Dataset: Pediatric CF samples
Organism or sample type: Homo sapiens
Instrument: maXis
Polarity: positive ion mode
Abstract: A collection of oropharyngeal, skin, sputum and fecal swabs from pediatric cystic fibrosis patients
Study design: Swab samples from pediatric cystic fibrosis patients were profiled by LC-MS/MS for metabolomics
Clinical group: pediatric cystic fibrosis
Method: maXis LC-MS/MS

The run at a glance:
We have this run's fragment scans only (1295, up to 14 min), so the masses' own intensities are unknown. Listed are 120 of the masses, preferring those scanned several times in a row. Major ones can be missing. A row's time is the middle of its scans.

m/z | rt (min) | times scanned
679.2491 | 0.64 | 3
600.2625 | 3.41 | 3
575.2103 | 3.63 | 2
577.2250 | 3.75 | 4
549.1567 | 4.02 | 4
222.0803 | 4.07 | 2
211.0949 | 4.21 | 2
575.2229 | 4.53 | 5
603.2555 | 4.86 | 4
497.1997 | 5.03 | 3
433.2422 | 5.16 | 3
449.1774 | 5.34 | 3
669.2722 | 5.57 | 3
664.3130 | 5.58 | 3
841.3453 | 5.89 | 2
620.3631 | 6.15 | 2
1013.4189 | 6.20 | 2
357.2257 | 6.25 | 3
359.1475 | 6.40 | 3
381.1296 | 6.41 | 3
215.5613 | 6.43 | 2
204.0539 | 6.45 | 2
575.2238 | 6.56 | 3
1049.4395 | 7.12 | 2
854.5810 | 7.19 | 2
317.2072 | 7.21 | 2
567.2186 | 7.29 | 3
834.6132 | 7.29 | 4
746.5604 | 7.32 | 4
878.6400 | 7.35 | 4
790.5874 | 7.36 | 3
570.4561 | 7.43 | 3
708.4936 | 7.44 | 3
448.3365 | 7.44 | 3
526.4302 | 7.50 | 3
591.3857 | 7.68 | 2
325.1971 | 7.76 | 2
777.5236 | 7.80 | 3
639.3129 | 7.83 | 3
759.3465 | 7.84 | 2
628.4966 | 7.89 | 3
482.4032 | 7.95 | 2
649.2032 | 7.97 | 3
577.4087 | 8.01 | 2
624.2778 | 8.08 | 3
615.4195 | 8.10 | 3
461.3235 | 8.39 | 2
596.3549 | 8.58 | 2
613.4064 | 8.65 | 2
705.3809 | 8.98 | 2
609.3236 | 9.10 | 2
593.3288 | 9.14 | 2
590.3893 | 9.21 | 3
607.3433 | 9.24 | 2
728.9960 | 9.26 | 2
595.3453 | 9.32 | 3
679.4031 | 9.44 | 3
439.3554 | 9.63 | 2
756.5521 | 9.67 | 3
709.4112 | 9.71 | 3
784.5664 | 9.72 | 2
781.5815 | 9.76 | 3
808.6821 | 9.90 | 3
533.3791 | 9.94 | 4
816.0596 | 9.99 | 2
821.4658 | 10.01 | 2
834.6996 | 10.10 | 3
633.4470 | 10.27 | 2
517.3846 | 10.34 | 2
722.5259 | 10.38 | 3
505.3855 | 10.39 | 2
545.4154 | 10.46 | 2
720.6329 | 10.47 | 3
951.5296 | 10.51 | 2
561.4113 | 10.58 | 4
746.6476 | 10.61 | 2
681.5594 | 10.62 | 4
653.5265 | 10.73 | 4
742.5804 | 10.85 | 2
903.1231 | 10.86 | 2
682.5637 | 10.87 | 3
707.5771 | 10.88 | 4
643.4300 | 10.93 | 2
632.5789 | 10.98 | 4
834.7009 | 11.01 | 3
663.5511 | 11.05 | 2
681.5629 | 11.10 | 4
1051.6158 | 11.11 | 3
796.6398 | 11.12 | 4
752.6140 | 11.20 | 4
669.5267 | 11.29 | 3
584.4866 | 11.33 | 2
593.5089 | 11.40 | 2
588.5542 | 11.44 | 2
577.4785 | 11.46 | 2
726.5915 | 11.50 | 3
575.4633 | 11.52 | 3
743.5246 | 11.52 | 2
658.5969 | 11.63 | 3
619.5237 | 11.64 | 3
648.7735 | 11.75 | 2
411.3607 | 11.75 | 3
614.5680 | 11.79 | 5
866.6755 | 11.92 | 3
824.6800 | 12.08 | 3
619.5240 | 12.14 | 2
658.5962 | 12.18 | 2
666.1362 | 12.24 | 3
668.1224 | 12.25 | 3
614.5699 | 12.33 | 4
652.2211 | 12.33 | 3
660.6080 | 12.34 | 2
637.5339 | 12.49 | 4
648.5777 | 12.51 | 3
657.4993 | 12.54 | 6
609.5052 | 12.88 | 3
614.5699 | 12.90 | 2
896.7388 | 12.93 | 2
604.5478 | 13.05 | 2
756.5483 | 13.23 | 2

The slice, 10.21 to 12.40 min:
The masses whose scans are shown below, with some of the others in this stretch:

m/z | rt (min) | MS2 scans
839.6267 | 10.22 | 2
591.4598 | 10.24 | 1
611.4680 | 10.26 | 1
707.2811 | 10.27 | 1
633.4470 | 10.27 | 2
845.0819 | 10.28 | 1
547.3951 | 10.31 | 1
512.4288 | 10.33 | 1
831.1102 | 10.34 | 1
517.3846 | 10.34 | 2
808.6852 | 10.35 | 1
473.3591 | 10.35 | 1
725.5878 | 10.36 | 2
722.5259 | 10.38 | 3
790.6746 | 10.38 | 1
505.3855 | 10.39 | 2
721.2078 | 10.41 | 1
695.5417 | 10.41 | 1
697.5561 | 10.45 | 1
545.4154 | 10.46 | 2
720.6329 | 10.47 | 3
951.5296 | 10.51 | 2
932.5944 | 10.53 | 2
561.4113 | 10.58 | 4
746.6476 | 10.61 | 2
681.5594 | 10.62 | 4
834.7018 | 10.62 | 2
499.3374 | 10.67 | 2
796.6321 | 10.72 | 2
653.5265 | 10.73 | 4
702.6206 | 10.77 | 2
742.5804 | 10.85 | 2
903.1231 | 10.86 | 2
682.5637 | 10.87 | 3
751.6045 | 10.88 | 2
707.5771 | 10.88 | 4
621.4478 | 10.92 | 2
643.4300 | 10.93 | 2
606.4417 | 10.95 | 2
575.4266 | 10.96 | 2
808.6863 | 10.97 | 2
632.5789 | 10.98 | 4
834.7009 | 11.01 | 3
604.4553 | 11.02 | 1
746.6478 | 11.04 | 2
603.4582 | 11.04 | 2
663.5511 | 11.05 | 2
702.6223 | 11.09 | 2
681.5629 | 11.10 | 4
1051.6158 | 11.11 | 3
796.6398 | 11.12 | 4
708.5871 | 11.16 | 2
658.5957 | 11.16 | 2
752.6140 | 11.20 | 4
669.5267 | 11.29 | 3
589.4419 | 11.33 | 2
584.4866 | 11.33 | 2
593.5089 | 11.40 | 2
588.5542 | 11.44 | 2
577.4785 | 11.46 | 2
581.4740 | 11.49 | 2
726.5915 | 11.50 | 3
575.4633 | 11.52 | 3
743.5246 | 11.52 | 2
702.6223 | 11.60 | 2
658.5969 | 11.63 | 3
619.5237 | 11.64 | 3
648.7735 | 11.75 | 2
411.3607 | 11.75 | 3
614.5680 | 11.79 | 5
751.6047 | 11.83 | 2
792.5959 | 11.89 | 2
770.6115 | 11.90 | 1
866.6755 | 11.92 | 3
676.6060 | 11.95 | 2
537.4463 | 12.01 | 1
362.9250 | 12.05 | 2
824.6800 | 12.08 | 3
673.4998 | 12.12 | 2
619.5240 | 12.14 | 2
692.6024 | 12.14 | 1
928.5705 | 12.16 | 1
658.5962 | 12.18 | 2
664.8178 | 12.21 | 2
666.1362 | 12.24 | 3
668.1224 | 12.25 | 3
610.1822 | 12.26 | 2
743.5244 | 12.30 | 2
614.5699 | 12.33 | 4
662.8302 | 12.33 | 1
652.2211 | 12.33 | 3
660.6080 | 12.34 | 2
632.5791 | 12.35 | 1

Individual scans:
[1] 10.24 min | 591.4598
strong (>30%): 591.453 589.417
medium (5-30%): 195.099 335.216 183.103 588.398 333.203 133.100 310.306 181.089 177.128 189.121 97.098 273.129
Unknown.

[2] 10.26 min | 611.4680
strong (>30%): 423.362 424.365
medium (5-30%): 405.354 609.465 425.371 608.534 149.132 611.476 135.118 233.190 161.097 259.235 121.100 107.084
Best ion formula, uncertain: C39H63O5+. This scan alone may not settle the call.
Annotated peaks: 423.362 C30H47O+; 405.354 C23H49O5+; 233.190 C16H25O+; 149.132 C11H17+; 121.100 C9H13+; 107.084 C8H11+

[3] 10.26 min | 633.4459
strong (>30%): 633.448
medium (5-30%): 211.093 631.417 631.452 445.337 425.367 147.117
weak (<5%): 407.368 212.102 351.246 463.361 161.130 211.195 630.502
Best ion formula, uncertain: C39H62NaO5+. This ion alone may not settle the call.

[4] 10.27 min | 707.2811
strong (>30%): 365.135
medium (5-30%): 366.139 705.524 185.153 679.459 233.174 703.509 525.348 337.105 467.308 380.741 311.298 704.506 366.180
Best ion formula, uncertain: C40H44NaO10+.
Annotated peaks: 365.135 C20H22NaO5+; 233.174 C12H25O4+; 185.153 C11H21O2+

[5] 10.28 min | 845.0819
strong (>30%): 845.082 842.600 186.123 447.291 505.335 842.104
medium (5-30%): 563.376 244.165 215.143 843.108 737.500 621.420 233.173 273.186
No annotation.

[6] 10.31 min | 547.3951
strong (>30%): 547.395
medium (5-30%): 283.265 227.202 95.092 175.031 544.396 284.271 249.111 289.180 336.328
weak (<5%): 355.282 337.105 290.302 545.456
No confident match or formula.

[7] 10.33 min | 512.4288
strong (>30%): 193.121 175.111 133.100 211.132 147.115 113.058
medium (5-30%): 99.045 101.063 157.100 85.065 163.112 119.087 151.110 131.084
Ion formula C30H58NO5+; adduct and structure open. This ion alone may not settle the call.

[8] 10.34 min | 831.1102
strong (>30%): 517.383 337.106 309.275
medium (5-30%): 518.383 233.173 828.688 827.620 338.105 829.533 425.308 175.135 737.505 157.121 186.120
Unknown.

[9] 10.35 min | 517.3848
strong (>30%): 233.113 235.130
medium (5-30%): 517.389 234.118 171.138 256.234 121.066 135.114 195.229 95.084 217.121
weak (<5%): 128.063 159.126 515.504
Best ion formula, uncertain: C30H54NaO5+. This ion alone may not settle the call.
Annotated peaks: 517.389 precursor; 235.130 C12H20NaO3+; 233.113 C12H18NaO3+; 217.121 C14H17O2+; 171.138 C10H19O2+; 95.084 C7H11+

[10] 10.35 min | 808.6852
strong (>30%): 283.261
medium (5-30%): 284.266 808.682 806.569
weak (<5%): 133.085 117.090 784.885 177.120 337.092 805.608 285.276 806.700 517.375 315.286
Tentatively CCCCCCCCCCCCCCCC(=O)OCCOCCOCCOCCOCCOCCOCCOCCOCCCCCCCCCCCCC or a related isomer (C45H90O10, [M+NH4]+). This scan alone may not settle the call.
Annotated peaks: 808.682 precursor; 283.261 C18H35O2+

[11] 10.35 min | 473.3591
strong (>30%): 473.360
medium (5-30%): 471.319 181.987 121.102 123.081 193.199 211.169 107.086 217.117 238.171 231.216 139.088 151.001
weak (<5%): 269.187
Ion formula C28H50NaO4+; adduct and structure open. This ion alone may not settle the call.

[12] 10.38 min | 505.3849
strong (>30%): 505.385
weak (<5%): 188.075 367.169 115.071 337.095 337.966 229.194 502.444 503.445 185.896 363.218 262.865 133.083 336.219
Best ion formula, uncertain: C31H53O5+. This scan alone may not settle the call.

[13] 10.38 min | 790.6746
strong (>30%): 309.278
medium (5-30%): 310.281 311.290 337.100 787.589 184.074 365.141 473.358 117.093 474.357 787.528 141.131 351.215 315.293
Best ion formula, uncertain: C45H92NO9+. This scan alone may not settle the call.
Annotated peaks: 351.215 C20H31O5+; 309.278 C20H37O2+

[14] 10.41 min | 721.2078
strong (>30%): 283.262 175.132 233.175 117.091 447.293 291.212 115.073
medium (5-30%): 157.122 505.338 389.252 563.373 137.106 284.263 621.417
Low-mass fragments fit 137.106 C8H13N2+, 117.091 C6H13O2+.

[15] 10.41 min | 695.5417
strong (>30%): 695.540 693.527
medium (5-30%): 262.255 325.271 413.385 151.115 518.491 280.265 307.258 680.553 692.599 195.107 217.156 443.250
No confident match or formula.

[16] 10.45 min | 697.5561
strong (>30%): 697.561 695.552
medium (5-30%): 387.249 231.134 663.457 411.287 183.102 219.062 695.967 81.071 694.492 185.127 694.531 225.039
No confident match or formula.

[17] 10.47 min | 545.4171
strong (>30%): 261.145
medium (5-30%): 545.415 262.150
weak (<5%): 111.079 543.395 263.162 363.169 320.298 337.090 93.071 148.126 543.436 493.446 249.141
Best ion formula, uncertain: C32H58NaO5+. This scan alone may not settle the call.
Annotated peaks: 545.415 precursor; 261.145 C14H22NaO3+; 111.079 C7H11O+

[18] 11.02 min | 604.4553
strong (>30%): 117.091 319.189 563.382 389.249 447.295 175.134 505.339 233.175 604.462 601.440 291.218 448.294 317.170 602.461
Low-mass fragments fit 117.091 C6H13O2+.

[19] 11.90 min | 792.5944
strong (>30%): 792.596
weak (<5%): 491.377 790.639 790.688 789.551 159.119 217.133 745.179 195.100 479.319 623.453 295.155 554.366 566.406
Ion formula C44H83NNaO9+; adduct and structure open. This ion alone may not settle the call.

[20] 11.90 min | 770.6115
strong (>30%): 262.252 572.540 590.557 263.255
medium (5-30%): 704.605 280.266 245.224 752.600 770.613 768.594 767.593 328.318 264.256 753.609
Ion C44H84NO9+, likely [M+H]+ of C44H83NO9; structure open. This scan alone may not settle the call.
Annotated peaks: 770.613 precursor; 753.609 C44H83NO8+•; 752.600 C44H82NO8+ (H2O lost); 572.540 C38H70NO2+; 328.318 C20H42NO2+; 262.252 C18H32N+

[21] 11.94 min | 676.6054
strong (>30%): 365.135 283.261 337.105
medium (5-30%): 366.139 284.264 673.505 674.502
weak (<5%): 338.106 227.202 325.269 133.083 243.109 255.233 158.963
Best ion formula, uncertain: C39H82NO7+.

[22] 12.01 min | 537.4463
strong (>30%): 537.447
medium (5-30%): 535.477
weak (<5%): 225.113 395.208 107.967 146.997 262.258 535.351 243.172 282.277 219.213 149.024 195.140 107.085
Best ion formula, uncertain: C31H62NaO5+. This ion alone may not settle the call.

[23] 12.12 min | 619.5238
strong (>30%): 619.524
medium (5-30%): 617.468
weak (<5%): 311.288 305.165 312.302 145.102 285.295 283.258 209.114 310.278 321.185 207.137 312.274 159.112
Best ion formula, uncertain: C37H72NaO5+. This ion alone may not settle the call.

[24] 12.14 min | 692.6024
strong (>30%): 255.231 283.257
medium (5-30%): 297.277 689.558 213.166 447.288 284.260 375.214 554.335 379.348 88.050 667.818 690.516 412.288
No annotation.

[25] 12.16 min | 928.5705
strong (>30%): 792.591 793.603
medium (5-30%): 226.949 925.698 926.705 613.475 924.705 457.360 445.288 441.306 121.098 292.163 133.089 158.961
Unassigned.

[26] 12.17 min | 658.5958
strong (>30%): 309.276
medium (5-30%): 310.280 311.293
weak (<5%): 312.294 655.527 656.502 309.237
Best ion formula, uncertain: C39H80NO6+.
Ranked candidates for C39H76O6 [M+NH4]+: CCCCCCCCC=CCCCCCCCC(=O)OCCOCCOCCOCCOCCCCCCCCCCCCC (in silico) (0.15); something else (0.85)
Annotated peaks: 311.293 C20H39O2+; 309.276 C20H37O2+

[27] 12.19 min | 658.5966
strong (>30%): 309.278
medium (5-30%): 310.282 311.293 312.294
Best ion formula, uncertain: C39H80NO6+.
Ranked candidates for C39H76O6 [M+NH4]+: CCCCCCCCC=CCCCCCCCC(=O)OCCOCCOCCOCCOCCCCCCCCCCCCC (in silico) (0.15); something else (0.85)
Annotated peaks: 311.293 C20H39O2+; 309.278 C20H37O2+

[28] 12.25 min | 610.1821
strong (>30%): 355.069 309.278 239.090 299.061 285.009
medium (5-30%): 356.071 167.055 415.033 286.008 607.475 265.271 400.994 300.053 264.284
Reads as siloxane background ion. This scan alone may not settle the call.

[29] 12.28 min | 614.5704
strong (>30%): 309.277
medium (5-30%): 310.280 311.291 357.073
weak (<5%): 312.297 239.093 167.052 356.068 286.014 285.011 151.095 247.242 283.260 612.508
Ion C37H76NO5+, likely [M+NH4]+ of C37H72O5; structure open.
Annotated peaks: 309.277 C20H37O2+

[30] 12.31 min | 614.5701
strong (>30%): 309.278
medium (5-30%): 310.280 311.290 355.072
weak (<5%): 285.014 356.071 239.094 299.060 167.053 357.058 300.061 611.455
Ion C37H76NO5+, likely [M+NH4]+ of C37H72O5; structure open.
Annotated peaks: 309.278 C20H37O2+

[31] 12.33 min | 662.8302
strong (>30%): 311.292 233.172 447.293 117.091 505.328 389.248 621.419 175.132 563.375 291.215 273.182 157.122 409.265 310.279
Low-mass fragments fit 157.122 C9H17O2+, 117.091 C6H13O2+.

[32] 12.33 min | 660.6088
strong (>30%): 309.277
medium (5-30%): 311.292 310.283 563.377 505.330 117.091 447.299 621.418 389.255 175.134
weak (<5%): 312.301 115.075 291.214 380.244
Formula candidates: C39H82NO6+ 0.11. Low-mass fragments fit 117.091 C6H13O2+.

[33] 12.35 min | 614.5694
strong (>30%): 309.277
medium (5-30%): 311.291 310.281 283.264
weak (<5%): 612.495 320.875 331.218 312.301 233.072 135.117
Ion C37H76NO5+, likely [M+NH4]+ of C37H72O5; structure open.
Annotated peaks: 309.277 C20H37O2+; 283.264 C18H35O2+

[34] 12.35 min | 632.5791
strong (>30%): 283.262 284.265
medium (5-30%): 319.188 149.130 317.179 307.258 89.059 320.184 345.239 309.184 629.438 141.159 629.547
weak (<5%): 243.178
Tentatively CCCCCCCCCCCCCCCC(=O)OCCOCCOCCOCCOCCCCCCCCCCCCC or a related isomer (C37H74O6, [M+NH4]+). Class: Fatty Acyls. This scan alone may not settle the call.
Ranked candidates for C37H74O6 [M+NH4]+: CCCCCCCCCCCCCCCC(=O)OCCOCCOCCOCCOCCCCCCCCCCCCC (0.36); something else (0.64)
Annotated peaks: 283.262 C18H35O2+

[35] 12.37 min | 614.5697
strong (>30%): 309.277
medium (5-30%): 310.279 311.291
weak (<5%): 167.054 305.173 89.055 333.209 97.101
Ion C37H76NO5+, likely [M+NH4]+ of C37H72O5; structure open.
Annotated peaks: 309.277 C20H37O2+

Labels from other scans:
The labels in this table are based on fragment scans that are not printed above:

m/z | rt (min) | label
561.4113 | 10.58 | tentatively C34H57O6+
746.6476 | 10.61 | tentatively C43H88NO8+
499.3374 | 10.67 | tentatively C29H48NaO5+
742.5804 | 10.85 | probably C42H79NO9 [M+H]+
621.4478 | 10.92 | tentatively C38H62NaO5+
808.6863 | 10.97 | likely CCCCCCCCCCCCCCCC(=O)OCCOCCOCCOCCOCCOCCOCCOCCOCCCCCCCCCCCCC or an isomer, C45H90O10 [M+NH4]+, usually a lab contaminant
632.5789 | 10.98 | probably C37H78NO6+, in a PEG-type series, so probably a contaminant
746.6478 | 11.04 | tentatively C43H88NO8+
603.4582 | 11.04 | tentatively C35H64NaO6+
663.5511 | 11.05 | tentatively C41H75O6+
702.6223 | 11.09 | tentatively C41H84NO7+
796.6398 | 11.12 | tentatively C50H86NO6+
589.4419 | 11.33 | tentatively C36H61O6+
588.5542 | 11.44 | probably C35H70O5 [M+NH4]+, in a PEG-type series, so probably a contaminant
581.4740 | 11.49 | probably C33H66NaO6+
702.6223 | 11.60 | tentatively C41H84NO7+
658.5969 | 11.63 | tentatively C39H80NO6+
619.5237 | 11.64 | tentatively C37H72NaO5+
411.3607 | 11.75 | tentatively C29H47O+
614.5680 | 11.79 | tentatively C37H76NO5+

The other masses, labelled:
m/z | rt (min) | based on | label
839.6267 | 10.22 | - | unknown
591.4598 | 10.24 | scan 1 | unknown
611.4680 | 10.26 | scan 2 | tentatively C39H63O5+
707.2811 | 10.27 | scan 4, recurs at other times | tentatively C40H44NaO10+ (perhaps background, or a peak's tail)
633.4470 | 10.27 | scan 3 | tentatively C39H62NaO5+
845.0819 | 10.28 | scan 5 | unknown
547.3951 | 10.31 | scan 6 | unknown
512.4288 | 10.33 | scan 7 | probably C30H58NO5+
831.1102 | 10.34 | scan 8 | unknown
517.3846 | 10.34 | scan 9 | tentatively C30H54NaO5+
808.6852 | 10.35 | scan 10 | tentatively CCCCCCCCCCCCCCCC(=O)OCCOCCOCCOCCOCCOCCOCCOCCOCCCCCCCCCCCCC or an isomer, C45H90O10 [M+NH4]+, usually a lab contaminant
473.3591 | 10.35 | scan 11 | probably C28H50NaO4+
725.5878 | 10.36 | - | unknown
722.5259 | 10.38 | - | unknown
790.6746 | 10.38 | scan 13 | tentatively C45H92NO9+
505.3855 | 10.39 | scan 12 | tentatively C31H53O5+
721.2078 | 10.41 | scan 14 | unknown
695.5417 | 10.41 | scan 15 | unknown
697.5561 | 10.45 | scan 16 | unknown
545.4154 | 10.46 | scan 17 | tentatively C32H58NaO5+
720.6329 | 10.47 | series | likely a PEG-type polymer or detergent, one of a series with steps of C2H4O
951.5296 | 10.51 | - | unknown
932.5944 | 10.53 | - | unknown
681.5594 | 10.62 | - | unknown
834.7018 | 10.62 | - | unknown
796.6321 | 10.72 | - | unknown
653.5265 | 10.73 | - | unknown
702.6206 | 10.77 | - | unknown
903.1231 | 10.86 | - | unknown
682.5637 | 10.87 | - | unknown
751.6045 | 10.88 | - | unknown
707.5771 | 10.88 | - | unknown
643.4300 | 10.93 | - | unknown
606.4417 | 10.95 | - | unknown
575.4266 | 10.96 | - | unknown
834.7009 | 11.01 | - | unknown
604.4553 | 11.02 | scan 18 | unknown
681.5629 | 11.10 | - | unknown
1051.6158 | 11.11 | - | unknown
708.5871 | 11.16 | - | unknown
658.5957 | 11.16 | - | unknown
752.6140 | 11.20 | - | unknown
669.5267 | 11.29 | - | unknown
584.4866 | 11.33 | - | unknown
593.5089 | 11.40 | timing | probably [M+Na]+ of the molecule that gives 588.5542 (C35H70O5), in a PEG-type series, so probably a contaminant
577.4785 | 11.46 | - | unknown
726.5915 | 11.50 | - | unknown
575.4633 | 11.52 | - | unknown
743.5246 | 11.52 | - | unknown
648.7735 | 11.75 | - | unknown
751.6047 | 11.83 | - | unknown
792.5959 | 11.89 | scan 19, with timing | probably [M+Na]+ of the molecule that gives 770.6115 (C44H83NO9)
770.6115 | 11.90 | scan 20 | probably C44H83NO9 [M+H]+
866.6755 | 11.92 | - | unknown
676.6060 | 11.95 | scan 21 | tentatively C39H82NO7+, in a PEG-type series, so probably a contaminant
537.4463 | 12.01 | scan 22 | tentatively C31H62NaO5+
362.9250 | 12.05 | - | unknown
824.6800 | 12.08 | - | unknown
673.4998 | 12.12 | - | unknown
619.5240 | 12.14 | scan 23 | tentatively C37H72NaO5+
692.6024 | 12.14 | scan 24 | unknown
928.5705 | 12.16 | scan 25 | unknown
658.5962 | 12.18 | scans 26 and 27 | tentatively C39H80NO6+
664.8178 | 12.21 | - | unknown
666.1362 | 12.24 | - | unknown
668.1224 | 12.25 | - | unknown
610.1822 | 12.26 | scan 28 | probably a siloxane background ion
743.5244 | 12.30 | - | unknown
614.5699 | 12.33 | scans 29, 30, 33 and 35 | probably C37H72O5 [M+NH4]+
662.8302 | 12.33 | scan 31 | unknown
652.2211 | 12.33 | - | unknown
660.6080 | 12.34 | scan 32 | unknown
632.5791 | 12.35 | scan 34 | tentatively CCCCCCCCCCCCCCCC(=O)OCCOCCOCCOCCOCCCCCCCCCCCCC or an isomer, C37H74O6 [M+NH4]+, usually a lab contaminant

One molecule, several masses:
- At 11.44 min, 2 masses probably come from one molecule, C35H70O5, in a PEG-type series, so probably a contaminant: 588.5542 [M+NH4]+ and 593.5089 [M+Na]+.
- At 11.90 min, 2 masses probably come from one molecule, C44H83NO9: 770.6115 [M+H]+ and 792.5959 [M+Na]+.